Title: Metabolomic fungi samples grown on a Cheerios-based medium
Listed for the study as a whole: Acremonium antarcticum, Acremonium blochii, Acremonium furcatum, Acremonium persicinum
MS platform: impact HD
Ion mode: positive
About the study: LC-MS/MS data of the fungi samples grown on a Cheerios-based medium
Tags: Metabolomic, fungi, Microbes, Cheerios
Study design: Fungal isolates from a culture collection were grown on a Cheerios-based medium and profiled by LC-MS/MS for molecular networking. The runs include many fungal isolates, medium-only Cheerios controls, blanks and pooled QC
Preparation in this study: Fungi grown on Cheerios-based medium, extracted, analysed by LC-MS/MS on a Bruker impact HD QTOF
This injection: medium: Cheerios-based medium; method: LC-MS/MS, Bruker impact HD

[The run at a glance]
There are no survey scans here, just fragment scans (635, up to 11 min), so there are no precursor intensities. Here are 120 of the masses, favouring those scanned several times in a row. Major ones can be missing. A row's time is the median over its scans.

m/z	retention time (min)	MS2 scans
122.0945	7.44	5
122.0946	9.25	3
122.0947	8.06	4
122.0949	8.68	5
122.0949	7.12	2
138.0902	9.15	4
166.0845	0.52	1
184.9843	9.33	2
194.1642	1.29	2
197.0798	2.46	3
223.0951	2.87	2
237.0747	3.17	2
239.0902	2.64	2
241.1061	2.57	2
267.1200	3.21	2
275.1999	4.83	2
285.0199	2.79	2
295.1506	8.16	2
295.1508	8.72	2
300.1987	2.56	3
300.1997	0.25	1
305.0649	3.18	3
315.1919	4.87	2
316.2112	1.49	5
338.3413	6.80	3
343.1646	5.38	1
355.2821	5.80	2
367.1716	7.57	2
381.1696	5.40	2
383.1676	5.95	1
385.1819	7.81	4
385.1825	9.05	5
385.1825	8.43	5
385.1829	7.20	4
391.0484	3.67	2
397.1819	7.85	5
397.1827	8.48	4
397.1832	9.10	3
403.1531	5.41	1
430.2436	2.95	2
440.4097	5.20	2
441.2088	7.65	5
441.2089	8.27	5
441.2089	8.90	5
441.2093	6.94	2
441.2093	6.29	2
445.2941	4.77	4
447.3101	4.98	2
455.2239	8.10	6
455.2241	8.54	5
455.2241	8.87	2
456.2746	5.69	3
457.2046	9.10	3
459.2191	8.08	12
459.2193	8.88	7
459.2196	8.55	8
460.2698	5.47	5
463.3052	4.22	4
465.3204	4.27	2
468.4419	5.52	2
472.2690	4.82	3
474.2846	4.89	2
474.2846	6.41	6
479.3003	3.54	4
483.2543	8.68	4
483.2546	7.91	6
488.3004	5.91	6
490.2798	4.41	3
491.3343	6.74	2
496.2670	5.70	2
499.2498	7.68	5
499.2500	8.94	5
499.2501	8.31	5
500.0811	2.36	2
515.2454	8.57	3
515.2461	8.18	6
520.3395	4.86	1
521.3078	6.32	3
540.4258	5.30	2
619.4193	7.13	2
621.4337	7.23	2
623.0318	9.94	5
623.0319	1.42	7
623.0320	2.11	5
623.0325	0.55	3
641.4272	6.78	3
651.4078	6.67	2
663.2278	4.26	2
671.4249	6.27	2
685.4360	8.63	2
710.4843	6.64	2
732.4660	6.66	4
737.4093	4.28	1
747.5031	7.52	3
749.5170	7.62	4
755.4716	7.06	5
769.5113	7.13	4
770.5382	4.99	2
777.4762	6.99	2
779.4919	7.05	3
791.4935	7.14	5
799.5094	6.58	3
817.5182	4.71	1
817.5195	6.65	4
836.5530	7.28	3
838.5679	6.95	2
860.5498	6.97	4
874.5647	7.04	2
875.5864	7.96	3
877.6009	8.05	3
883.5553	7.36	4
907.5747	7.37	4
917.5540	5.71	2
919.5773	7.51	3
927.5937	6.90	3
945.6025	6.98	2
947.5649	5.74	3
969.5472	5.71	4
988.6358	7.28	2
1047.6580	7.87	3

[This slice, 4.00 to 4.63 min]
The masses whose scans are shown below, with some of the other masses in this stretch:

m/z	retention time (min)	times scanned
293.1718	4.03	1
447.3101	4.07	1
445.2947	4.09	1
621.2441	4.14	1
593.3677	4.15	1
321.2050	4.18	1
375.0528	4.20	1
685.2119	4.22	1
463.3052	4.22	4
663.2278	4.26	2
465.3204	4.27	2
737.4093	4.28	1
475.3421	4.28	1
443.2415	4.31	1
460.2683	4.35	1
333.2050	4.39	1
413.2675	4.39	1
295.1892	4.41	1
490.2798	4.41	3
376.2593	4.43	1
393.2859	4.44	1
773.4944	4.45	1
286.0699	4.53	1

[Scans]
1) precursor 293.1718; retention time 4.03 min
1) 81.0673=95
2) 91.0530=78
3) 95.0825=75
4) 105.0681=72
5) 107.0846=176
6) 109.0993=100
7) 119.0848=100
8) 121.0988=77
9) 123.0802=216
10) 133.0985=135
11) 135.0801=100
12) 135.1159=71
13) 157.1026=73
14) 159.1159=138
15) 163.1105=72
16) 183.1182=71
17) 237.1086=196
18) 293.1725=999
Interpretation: Mass differences fit C4H8 to 237.1086. Low-mass fragments fit 135.1159 C10H15+, 123.0802 C8H11O+, 107.0846 C8H11+, 91.0530 C7H7+. Commonly read as 91.0530 (benzyl or tropylium), though other structures fit. Formula: undetermined. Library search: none.

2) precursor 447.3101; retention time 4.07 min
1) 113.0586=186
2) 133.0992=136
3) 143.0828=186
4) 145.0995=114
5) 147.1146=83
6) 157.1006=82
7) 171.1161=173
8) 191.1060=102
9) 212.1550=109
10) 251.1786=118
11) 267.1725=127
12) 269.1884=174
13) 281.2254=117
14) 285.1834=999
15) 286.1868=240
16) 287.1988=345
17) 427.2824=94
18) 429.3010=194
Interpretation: Best ion formula, uncertain: C27H43O5+. Estimated probability 0.64.
Annotated peaks:
- 287.1988 = C19H27O2+
- 285.1834 = C19H25O2+
- 281.2254 = C21H29+
- 269.1884 = C19H25O+
- 212.1550 = C16H20+•
- 191.1060 = C12H15O2+
- 171.1161 = C13H15+
- 157.1006 = C12H13+
- 147.1146 = C11H15+
- 145.0995 = C11H13+
- 133.0992 = C10H13+
- 113.0586 = C6H9O2+

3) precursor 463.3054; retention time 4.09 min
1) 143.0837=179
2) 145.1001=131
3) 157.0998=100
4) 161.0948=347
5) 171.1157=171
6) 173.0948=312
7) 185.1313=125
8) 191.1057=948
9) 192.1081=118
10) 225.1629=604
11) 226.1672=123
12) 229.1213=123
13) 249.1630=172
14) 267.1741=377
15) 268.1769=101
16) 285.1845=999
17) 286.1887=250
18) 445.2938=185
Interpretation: C27H43O6+; most likely C27H42O6 as [M+H]+. No structure assigned. Estimated probability 0.92. Class: Steroids and steroid derivatives.
Annotated peaks:
- 445.2938 = C27H41O5+
- 285.1845 = C19H25O2+
- 249.1630 = C19H21+
- 229.1213 = C15H17O2+
- 225.1629 = C17H21+
- 191.1057 = C12H15O2+
- 185.1313 = C14H17+
- 173.0948 = C12H13O+
- 171.1157 = C13H15+
- 161.0948 = C11H13O+
- 157.0998 = C12H13+
- 145.1001 = C11H13+
- 143.0837 = C11H11+

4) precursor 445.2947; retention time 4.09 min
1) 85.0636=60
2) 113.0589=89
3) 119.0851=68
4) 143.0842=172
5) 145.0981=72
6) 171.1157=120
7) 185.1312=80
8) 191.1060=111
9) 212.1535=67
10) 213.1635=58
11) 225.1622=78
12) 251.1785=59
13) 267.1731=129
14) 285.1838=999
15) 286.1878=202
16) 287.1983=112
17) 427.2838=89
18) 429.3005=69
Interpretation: Composition C27H41O5+; not identified further. Estimated probability 1.00.
Annotated peaks:
- 427.2838 = C27H39O4+
- 287.1983 = C19H27O2+
- 285.1838 = C19H25O2+
- 267.1731 = C19H23O+
- 251.1785 = C19H23+
- 225.1622 = C17H21+
- 213.1635 = C16H21+
- 191.1060 = C12H15O2+
- 185.1312 = C14H17+
- 171.1157 = C13H15+
- 143.0842 = C11H11+
- 119.0851 = C9H11+
- 113.0589 = C6H9O2+
- 85.0636 = C5H9O+

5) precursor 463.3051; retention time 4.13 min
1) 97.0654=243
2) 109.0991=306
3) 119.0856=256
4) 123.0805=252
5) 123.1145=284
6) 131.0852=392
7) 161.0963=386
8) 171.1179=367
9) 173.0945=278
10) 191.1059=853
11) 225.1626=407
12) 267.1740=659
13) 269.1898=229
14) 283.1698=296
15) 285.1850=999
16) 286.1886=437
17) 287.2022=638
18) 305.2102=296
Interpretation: Composition C27H43O6+; not identified further. A better scan would help confirm this.

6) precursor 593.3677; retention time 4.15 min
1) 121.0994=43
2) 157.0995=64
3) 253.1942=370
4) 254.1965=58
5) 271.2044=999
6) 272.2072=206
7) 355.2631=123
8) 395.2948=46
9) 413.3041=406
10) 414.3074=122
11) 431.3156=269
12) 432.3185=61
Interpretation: Tentatively CC1C2C(CC3C4CC=C5CC(O)CCC5(C)C4CCC32C)OC12CCC(C)(COC1OC(CO)C(O)C(O)C1O)O2 or a related isomer (C33H52O9, [M+H]+). Estimated probability 0.50. Class: Steroids and steroid derivatives.
Annotated peaks:
- 413.3041 = C27H41O3+
- 395.2948 = C20H43O7+
- 271.2044 = C19H27O+
- 253.1942 = C19H25+
- 157.0995 = C12H13+
- 121.0994 = C9H13+

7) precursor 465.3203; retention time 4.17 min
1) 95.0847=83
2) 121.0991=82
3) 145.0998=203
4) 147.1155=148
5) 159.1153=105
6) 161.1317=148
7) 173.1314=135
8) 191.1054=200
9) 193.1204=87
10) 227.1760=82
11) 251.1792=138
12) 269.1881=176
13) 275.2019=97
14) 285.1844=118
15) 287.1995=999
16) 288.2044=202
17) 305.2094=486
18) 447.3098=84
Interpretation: C27H45O6+; most likely C27H44O6 as [M+H]+. No structure assigned. Estimated probability 0.96. Class: Steroids and steroid derivatives.
Annotated peaks:
- 447.3098 = C27H43O5+
- 305.2094 = C19H29O3+
- 287.1995 = C19H27O2+
- 193.1204 = C12H17O2+
- 191.1054 = C12H15O2+
- 173.1314 = C13H17+
- 161.1317 = C12H17+
- 159.1153 = C12H15+
- 147.1155 = C11H15+
- 145.0998 = C11H13+
- 121.0991 = C9H13+
- 95.0847 = C7H11+

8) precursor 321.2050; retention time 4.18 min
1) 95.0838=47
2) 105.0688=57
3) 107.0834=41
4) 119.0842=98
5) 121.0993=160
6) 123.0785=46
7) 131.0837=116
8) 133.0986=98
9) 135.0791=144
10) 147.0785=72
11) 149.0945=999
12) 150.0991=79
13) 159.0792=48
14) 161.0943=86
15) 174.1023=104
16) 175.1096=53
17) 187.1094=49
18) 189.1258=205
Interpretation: C19H29O4+; most likely C19H28O4 as [M+H]+. No structure assigned. Estimated probability 0.83.
Annotated peaks:
- 189.1258 = C13H17O+
- 187.1094 = C13H15O+
- 175.1096 = C12H15O+
- 174.1023 = C12H14O+•
- 161.0943 = C11H13O+
- 159.0792 = C11H11O+
- 149.0945 = C10H13O+
- 147.0785 = C10H11O+
- 135.0791 = C9H11O+
- 131.0837 = C10H11+
- 123.0785 = C8H11O+
- 121.0993 = C9H13+
- 119.0842 = C9H11+
- 105.0688 = C8H9+
- 95.0838 = C7H11+

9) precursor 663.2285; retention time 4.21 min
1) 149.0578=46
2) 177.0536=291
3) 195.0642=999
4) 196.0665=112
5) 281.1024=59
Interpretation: Best ion formula, uncertain: C32H39O15+. Estimated probability 0.51.
Annotated peaks:
- 195.0642 = C10H11O4+
- 177.0536 = C10H9O3+
- 149.0578 = C9H9O2+

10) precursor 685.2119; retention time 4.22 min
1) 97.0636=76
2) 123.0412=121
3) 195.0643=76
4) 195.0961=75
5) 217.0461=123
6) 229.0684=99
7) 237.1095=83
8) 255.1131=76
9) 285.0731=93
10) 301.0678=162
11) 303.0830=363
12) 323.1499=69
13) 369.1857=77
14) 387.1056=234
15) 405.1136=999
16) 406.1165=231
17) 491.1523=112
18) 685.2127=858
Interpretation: Formula candidates: C38H34N2NaO9+ 0.18. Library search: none.

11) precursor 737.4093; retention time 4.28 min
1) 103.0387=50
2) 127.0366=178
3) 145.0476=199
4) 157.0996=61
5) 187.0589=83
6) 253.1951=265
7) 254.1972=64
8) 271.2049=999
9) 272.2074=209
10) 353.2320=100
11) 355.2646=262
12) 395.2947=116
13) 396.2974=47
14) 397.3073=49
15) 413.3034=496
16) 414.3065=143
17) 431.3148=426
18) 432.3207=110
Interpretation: C39H61O13+; most likely C39H60O13 as [M+H]+. No structure assigned. Estimated probability 0.71.
Annotated peaks:
- 431.3148 = C27H43O4+
- 413.3034 = C27H41O3+
- 397.3073 = C27H41O2+
- 395.2947 = C20H43O7+
- 271.2049 = C19H27O+
- 187.0589 = C8H11O5+
- 157.0996 = C12H13+
- 145.0476 = C6H9O4+
- 103.0387 = C4H7O3+

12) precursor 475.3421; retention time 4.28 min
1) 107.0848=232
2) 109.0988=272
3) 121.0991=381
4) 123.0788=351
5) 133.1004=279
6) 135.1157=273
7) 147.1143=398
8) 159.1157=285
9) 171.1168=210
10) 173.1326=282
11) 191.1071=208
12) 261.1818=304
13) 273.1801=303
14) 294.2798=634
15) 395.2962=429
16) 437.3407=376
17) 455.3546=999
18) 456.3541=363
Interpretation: Low-mass fragments fit 159.1157 C12H15+, 135.1157 C10H15+, 133.1004 C10H13+, 107.0848 C8H11+. Formula: undetermined. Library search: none.

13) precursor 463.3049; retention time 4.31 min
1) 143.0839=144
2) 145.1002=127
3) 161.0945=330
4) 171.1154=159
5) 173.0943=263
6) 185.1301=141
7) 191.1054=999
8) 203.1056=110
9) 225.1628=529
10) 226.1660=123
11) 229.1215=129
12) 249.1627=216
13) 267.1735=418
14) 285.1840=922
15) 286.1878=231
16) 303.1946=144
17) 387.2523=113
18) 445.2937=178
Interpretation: C27H43O6+; most likely C27H42O6 as [M+H]+. No structure assigned. Estimated probability 0.92. Class: Steroids and steroid derivatives.
Annotated peaks:
- 445.2937 = C27H41O5+
- 387.2523 = C24H35O4+
- 303.1946 = C19H27O3+
- 285.1840 = C19H25O2+
- 249.1627 = C19H21+
- 229.1215 = C15H17O2+
- 225.1628 = C17H21+
- 203.1056 = C13H15O2+
- 191.1054 = C12H15O2+
- 185.1301 = C14H17+
- 173.0943 = C12H13O+
- 171.1154 = C13H15+
- 161.0945 = C11H13O+
- 145.1002 = C11H13+
- 143.0839 = C11H11+

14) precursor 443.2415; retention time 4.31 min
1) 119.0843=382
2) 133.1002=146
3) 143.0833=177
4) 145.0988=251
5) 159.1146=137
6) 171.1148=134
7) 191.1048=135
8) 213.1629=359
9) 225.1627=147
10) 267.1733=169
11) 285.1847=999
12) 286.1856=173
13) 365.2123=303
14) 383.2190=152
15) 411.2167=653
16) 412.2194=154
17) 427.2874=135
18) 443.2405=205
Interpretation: Best ion formula, uncertain: C26H35O6+.

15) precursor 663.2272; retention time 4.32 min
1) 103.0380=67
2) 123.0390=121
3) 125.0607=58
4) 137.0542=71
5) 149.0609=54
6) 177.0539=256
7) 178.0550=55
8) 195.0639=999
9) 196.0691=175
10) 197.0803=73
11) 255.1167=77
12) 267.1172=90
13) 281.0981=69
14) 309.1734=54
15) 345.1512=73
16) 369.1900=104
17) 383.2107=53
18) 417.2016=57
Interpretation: Best ion formula, uncertain: C32H39O15+. Estimated probability 0.81.
Possible structures for C32H38O15 [M+H]+ (probability):
- CC1Cc2cc(O)cc(O)c2C(=O)OC(C)CC(=O)OCC(O)CC(=O)OC(C)Cc2cc(O)cc(O)c2C(=O)OC(C)CC(=O)O1 17%
- CC1Cc2cc(O)cc(O)c2C(=O)OC(C)CC(=O)OC(C)Cc2cc(O)cc(O)c2C(=O)OC(C)CC(=O)OC(CO)CC(=O)O1 11%
- none of these 72%
Annotated peaks:
- 417.2016 = C27H29O4+
- 369.1900 = C19H29O7+
- 345.1512 = C16H25O8+
- 281.0981 = C14H17O6+
- 197.0803 = C10H13O4+
- 195.0639 = C10H11O4+
- 177.0539 = C10H9O3+
- 103.0380 = C4H7O3+

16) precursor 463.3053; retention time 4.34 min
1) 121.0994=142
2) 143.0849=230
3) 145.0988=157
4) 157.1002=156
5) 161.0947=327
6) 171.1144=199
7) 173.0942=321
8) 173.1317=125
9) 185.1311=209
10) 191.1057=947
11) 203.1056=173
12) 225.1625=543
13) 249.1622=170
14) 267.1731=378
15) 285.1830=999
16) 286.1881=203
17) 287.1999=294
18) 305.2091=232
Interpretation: C27H43O6+; most likely C27H42O6 as [M+H]+. No structure assigned. Estimated probability 0.88.
Annotated peaks:
- 305.2091 = C19H29O3+
- 287.1999 = C19H27O2+
- 285.1830 = C19H25O2+
- 249.1622 = C19H21+
- 225.1625 = C17H21+
- 203.1056 = C13H15O2+
- 191.1057 = C12H15O2+
- 185.1311 = C14H17+
- 173.1317 = C13H17+
- 173.0942 = C12H13O+
- 171.1144 = C13H15+
- 161.0947 = C11H13O+
- 157.1002 = C12H13+
- 143.0849 = C11H11+
- 121.0994 = C9H13+

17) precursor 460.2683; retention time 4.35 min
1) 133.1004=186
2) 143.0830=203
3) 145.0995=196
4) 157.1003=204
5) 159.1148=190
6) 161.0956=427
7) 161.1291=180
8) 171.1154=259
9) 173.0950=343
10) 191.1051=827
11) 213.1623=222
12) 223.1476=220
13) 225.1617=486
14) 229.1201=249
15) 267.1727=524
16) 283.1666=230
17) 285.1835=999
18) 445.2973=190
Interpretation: Best ion formula, uncertain: C26H38NO6+. Estimated probability 0.81.
Possible structures for C26H37NO6 [M+H]+ (probability):
- CCOC(=O)C1(C(N)=O)OC12CCC1C3CC=C4CC(OC(C)=O)CCC4(C)C3CCC12C 14%
- CC(=O)OCC1(C(N)=O)OC12CCC1C3CC=C4CC(OC(C)=O)CCC4(C)C3CCC12C 13%
- none of these 73%
Annotated peaks:
- 285.1835 = C19H25O2+
- 283.1666 = C19H23O2+
- 267.1727 = C19H23O+
- 229.1201 = C15H17O2+
- 225.1617 = C17H21+
- 223.1476 = C17H19+
- 213.1623 = C16H21+
- 191.1051 = C12H15O2+
- 173.0950 = C12H13O+
- 171.1154 = C13H15+
- 161.0956 = C11H13O+
- 159.1148 = C12H15+
- 157.1003 = C12H13+
- 145.0995 = C11H13+
- 133.1004 = C10H13+

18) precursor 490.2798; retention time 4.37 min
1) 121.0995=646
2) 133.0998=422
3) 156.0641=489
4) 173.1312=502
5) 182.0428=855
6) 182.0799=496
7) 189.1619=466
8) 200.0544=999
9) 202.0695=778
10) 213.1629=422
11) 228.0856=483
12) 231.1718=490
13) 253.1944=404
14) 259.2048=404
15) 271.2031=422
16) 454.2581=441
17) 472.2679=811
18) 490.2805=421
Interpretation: Best ion formula, uncertain: C27H40NO7+. Estimated probability 0.83.
Annotated peaks:
- 490.2805 = C27H40NO7+ (precursor)
- 472.2679 = C27H38NO6+
- 454.2581 = C27H36NO5+
- 271.2031 = C19H27O+
- 259.2048 = C18H27O+
- 253.1944 = C19H25+
- 231.1718 = C16H23O+
- 228.0856 = C10H14NO5+
- 213.1629 = C16H21+
- 202.0695 = C8H12NO5+
- 200.0544 = C8H10NO5+
- 189.1619 = C14H21+
- 182.0799 = C9H12NO3+
- 182.0428 = C8H8NO4+
- 173.1312 = C13H17+
- 156.0641 = C7H10NO3+
- 133.0998 = C10H13+
- 121.0995 = C9H13+

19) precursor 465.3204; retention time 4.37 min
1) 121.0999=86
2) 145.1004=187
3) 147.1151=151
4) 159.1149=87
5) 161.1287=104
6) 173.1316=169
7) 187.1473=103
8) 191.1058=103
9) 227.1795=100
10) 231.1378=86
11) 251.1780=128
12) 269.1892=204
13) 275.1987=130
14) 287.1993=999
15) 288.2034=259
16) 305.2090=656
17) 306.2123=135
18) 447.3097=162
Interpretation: C27H45O6+; most likely C27H44O6 as [M+H]+. No structure assigned. Estimated probability 0.97. Class: Steroids and steroid derivatives.
Annotated peaks:
- 447.3097 = C27H43O5+
- 305.2090 = C19H29O3+
- 287.1993 = C19H27O2+
- 275.1987 = C18H27O2+
- 251.1780 = C19H23+
- 191.1058 = C12H15O2+
- 187.1473 = C14H19+
- 173.1316 = C13H17+
- 159.1149 = C12H15+
- 147.1151 = C11H15+
- 145.1004 = C11H13+
- 121.0999 = C9H13+

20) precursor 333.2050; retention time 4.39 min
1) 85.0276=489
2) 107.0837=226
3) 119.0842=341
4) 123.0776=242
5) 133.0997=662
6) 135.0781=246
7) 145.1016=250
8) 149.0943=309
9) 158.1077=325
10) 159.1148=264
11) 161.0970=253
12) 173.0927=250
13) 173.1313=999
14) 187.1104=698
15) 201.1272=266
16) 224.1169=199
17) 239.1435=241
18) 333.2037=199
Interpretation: Composition C20H29O4+; not identified further. Estimated probability 0.93.
Annotated peaks:
- 333.2037 = C20H29O4+ (precursor)
- 201.1272 = C14H17O+
- 187.1104 = C13H15O+
- 173.1313 = C13H17+
- 159.1148 = C12H15+
- 158.1077 = C12H14+•
- 149.0943 = C10H13O+
- 133.0997 = C10H13+
- 119.0842 = C9H11+
- 107.0837 = C8H11+
- 85.0276 = C4H5O2+

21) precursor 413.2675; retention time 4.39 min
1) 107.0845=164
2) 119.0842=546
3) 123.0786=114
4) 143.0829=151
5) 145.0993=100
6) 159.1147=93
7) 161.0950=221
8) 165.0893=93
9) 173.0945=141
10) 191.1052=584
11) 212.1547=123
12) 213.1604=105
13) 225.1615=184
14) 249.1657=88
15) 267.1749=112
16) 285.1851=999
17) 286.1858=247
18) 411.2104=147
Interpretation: Best ion formula, uncertain: C26H37O4+. Estimated probability 0.57.
Annotated peaks:
- 225.1615 = C17H21+
- 212.1547 = C16H20+•
- 191.1052 = C12H15O2+
- 173.0945 = C12H13O+
- 165.0893 = C10H13O2+
- 161.0950 = C11H13O+
- 159.1147 = C12H15+
- 145.0993 = C11H13+
- 123.0786 = C8H11O+
- 119.0842 = C9H11+
- 107.0845 = C8H11+

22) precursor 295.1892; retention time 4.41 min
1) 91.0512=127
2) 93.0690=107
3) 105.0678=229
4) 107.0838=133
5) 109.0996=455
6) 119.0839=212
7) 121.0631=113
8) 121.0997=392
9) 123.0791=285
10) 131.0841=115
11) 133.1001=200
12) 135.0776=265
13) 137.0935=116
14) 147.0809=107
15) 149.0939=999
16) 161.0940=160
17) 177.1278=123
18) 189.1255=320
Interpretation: C17H27O4+; most likely C17H26O4 as [M+H]+. No structure assigned. Estimated probability 0.84.
Annotated peaks:
- 189.1255 = C13H17O+
- 161.0940 = C11H13O+
- 149.0939 = C10H13O+
- 133.1001 = C10H13+
- 131.0841 = C10H11+
- 123.0791 = C8H11O+
- 121.0997 = C9H13+
- 121.0631 = C8H9O+
- 119.0839 = C9H11+
- 109.0996 = C8H13+
- 107.0838 = C8H11+
- 93.0690 = C7H9+

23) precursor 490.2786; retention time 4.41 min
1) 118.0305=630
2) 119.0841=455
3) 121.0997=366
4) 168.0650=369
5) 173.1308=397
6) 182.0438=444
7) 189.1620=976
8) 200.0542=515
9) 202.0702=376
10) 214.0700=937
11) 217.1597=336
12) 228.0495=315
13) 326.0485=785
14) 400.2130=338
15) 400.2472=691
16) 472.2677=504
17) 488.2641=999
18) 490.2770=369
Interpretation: Best ion formula, uncertain: C27H40NO7+. Estimated probability 0.84.
Annotated peaks:
- 490.2770 = C27H40NO7+ (precursor)
- 472.2677 = C27H38NO6+
- 400.2472 = C24H34NO4+
- 228.0495 = C9H10NO6+
- 214.0700 = C9H12NO5+
- 202.0702 = C8H12NO5+
- 200.0542 = C8H10NO5+
- 189.1620 = C14H21+
- 182.0438 = C8H8NO4+
- 173.1308 = C13H17+
- 168.0650 = C8H10NO3+
- 121.0997 = C9H13+
- 119.0841 = C9H11+

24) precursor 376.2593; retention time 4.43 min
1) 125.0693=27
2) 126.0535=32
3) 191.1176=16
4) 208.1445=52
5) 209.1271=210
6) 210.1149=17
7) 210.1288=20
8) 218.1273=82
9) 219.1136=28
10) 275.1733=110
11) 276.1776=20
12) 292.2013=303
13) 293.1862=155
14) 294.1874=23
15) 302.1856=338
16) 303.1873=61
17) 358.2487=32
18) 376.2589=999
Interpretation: [M+H]+ of C21H33N3O3, probably CC(C)(C)C(=O)Nc1cc(NC(=O)C(C)(C)C)cc(NC(=O)C(C)(C)C)c1. Estimated probability 0.71.
Possible structures for C21H33N3O3 [M+H]+ (probability):
- CC(C)(C)C(=O)Nc1cc(NC(=O)C(C)(C)C)cc(NC(=O)C(C)(C)C)c1 71%
- none of these 29%
Annotated peaks:
- 376.2589 = C21H34N3O3+ (precursor)
- 275.1733 = C16H23N2O2+ (piece *c1cc(NC(=O)C(C)(C)C)cc(NC(=O)C(C)(C)C)c1)
- 218.1273 = C12H16N3O+
- 209.1271 = C11H17N2O2+
- 208.1445 = C13H20O2+•
- 191.1176 = C11H15N2O+
- 126.0535 = C6H8NO2+
- 125.0693 = C6H9N2O+

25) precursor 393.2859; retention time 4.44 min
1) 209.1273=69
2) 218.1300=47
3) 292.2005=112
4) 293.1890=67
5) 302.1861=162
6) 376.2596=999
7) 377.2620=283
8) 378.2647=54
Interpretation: Comes out with scan 24, and together they fit one molecule, C21H33N3O3, as [M+H]+ there and [M+NH4]+ here. That would make the ion C21H37N4O3+.

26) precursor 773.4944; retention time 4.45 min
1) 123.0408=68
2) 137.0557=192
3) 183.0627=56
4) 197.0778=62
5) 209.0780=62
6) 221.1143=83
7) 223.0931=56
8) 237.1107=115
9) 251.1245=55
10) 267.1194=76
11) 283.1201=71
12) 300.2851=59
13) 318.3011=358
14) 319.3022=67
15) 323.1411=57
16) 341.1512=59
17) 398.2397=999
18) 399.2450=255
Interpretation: Comes out with scan 24, and together they fit one molecule, C21H33N3O3, as [M+H]+ there and [2M+Na]+ here. Tentatively CC(C)(C)C(=O)Nc1cc(NC(=O)C(C)(C)C)cc(NC(=O)C(C)(C)C)c1 (C21H33N3O3, [2M+Na]+). Estimated probability 0.57. Class: Benzene and substituted derivatives. Another ion of the same compound would help confirm this.
Annotated peaks:
- 318.3011 = C21H38N2+•

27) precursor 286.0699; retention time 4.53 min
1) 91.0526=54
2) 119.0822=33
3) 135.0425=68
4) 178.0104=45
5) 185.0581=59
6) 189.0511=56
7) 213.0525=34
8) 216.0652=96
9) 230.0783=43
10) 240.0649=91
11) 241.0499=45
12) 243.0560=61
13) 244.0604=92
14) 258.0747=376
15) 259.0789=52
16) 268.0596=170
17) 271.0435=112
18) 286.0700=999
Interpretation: C15H12NO5+; most likely C15H11NO5 as [M+H]+. No structure assigned. Estimated probability 0.95.
Possible structures for C15H11NO5 [M+H]+ (probability):
- 1-amino-2,4,5-trihydroxy-7-methylanthracene-9,10-dione, Cc1cc(O)c2c(c1)C(=O)c1c(N)c(O)cc(O)c1C2=O 44%
- 4,5-dihydroxy-3,6-dimethyl-10H-acridine-1,2,9-trione, CC1=C(O)c2[nH]c3c(O)c(C)ccc3c(=O)c2C(=O)C1=O 9%
- 2-amino-1,3,8-trihydroxy-6-methylanthracene-9,10-dione, Cc1cc(O)c2c(c1)C(=O)c1cc(O)c(N)c(O)c1C2=O 7%
- 8-amino-1,4,5-trihydroxy-2-methylanthracene-9,10-dione, Cc1cc(O)c2c(c1O)C(=O)c1c(N)ccc(O)c1C2=O 6%
- none of these 34%
Annotated peaks:
- 286.0700 = C15H12NO5+ (precursor)
- 271.0435 = C14H9NO5+•
- 268.0596 = C15H10NO4+
- 258.0747 = C14H12NO4+
- 240.0649 = C14H10NO3+
- 230.0783 = C13H12NO3+
- 216.0652 = C12H10NO3+
- 213.0525 = C13H9O3+
- 185.0581 = C12H9O2+
- 135.0425 = C8H7O2+
- 91.0526 = C7H7+

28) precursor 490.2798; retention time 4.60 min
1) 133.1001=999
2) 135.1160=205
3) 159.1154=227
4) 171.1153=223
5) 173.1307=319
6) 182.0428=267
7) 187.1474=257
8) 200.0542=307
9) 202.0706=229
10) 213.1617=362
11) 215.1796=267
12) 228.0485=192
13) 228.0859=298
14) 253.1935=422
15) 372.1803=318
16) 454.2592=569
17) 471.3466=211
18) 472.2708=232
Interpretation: Best ion formula, uncertain: C27H40NO7+. Estimated probability 0.77.
Annotated peaks:
- 253.1935 = C19H25+
- 228.0859 = C10H14NO5+
- 228.0485 = C9H10NO6+
- 213.1617 = C16H21+
- 202.0706 = C8H12NO5+
- 200.0542 = C8H10NO5+
- 187.1474 = C14H19+
- 182.0428 = C8H8NO4+
- 173.1307 = C13H17+
- 171.1153 = C13H15+
- 159.1154 = C12H15+
- 135.1160 = C10H15+
- 133.1001 = C10H13+

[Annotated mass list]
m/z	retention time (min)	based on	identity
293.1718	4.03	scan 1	not assigned
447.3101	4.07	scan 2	tentatively C27H43O5+
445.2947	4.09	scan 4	C27H41O5+
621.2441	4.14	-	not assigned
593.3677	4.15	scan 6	tentatively CC1C2C(CC3C4CC=C5CC(O)CCC5(C)C4CCC32C)OC12CCC(C)(COC1OC(CO)C(O)C(O)C1O)O2 or an isomer, C33H52O9 [M+H]+
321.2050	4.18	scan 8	probably C19H28O4 [M+H]+
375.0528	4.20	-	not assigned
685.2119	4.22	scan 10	not assigned
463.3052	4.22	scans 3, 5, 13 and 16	probably C27H42O6 [M+H]+
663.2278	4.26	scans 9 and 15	tentatively C32H39O15+
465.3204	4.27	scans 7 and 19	probably C27H44O6 [M+H]+
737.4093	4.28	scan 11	probably C39H60O13 [M+H]+
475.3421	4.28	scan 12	not assigned
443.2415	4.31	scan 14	tentatively C26H35O6+
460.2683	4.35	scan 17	tentatively C26H38NO6+
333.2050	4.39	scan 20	C20H29O4+
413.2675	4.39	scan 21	tentatively C26H37O4+
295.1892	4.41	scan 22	probably C17H26O4 [M+H]+
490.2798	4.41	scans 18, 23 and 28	tentatively C27H40NO7+
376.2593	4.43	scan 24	likely CC(C)(C)C(=O)Nc1cc(NC(=O)C(C)(C)C)cc(NC(=O)C(C)(C)C)c1, C21H33N3O3 [M+H]+, usually a lab contaminant
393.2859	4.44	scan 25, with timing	probably [M+NH4]+ of the molecule that gives 376.2593 (C21H33N3O3), usually a lab contaminant
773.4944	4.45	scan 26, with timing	probably [2M+Na]+ of the molecule that gives 376.2593 (C21H33N3O3), usually a lab contaminant
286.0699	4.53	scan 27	probably C15H11NO5 [M+H]+

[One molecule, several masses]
- At 4.43 min, 3 masses probably come from one molecule, likely CC(C)(C)C(=O)Nc1cc(NC(=O)C(C)(C)C)cc(NC(=O)C(C)(C)C)c1 (C21H33N3O3), usually a lab contaminant: 376.2593 [M+H]+, 393.2859 [M+NH4]+ and 773.4944 [2M+Na]+.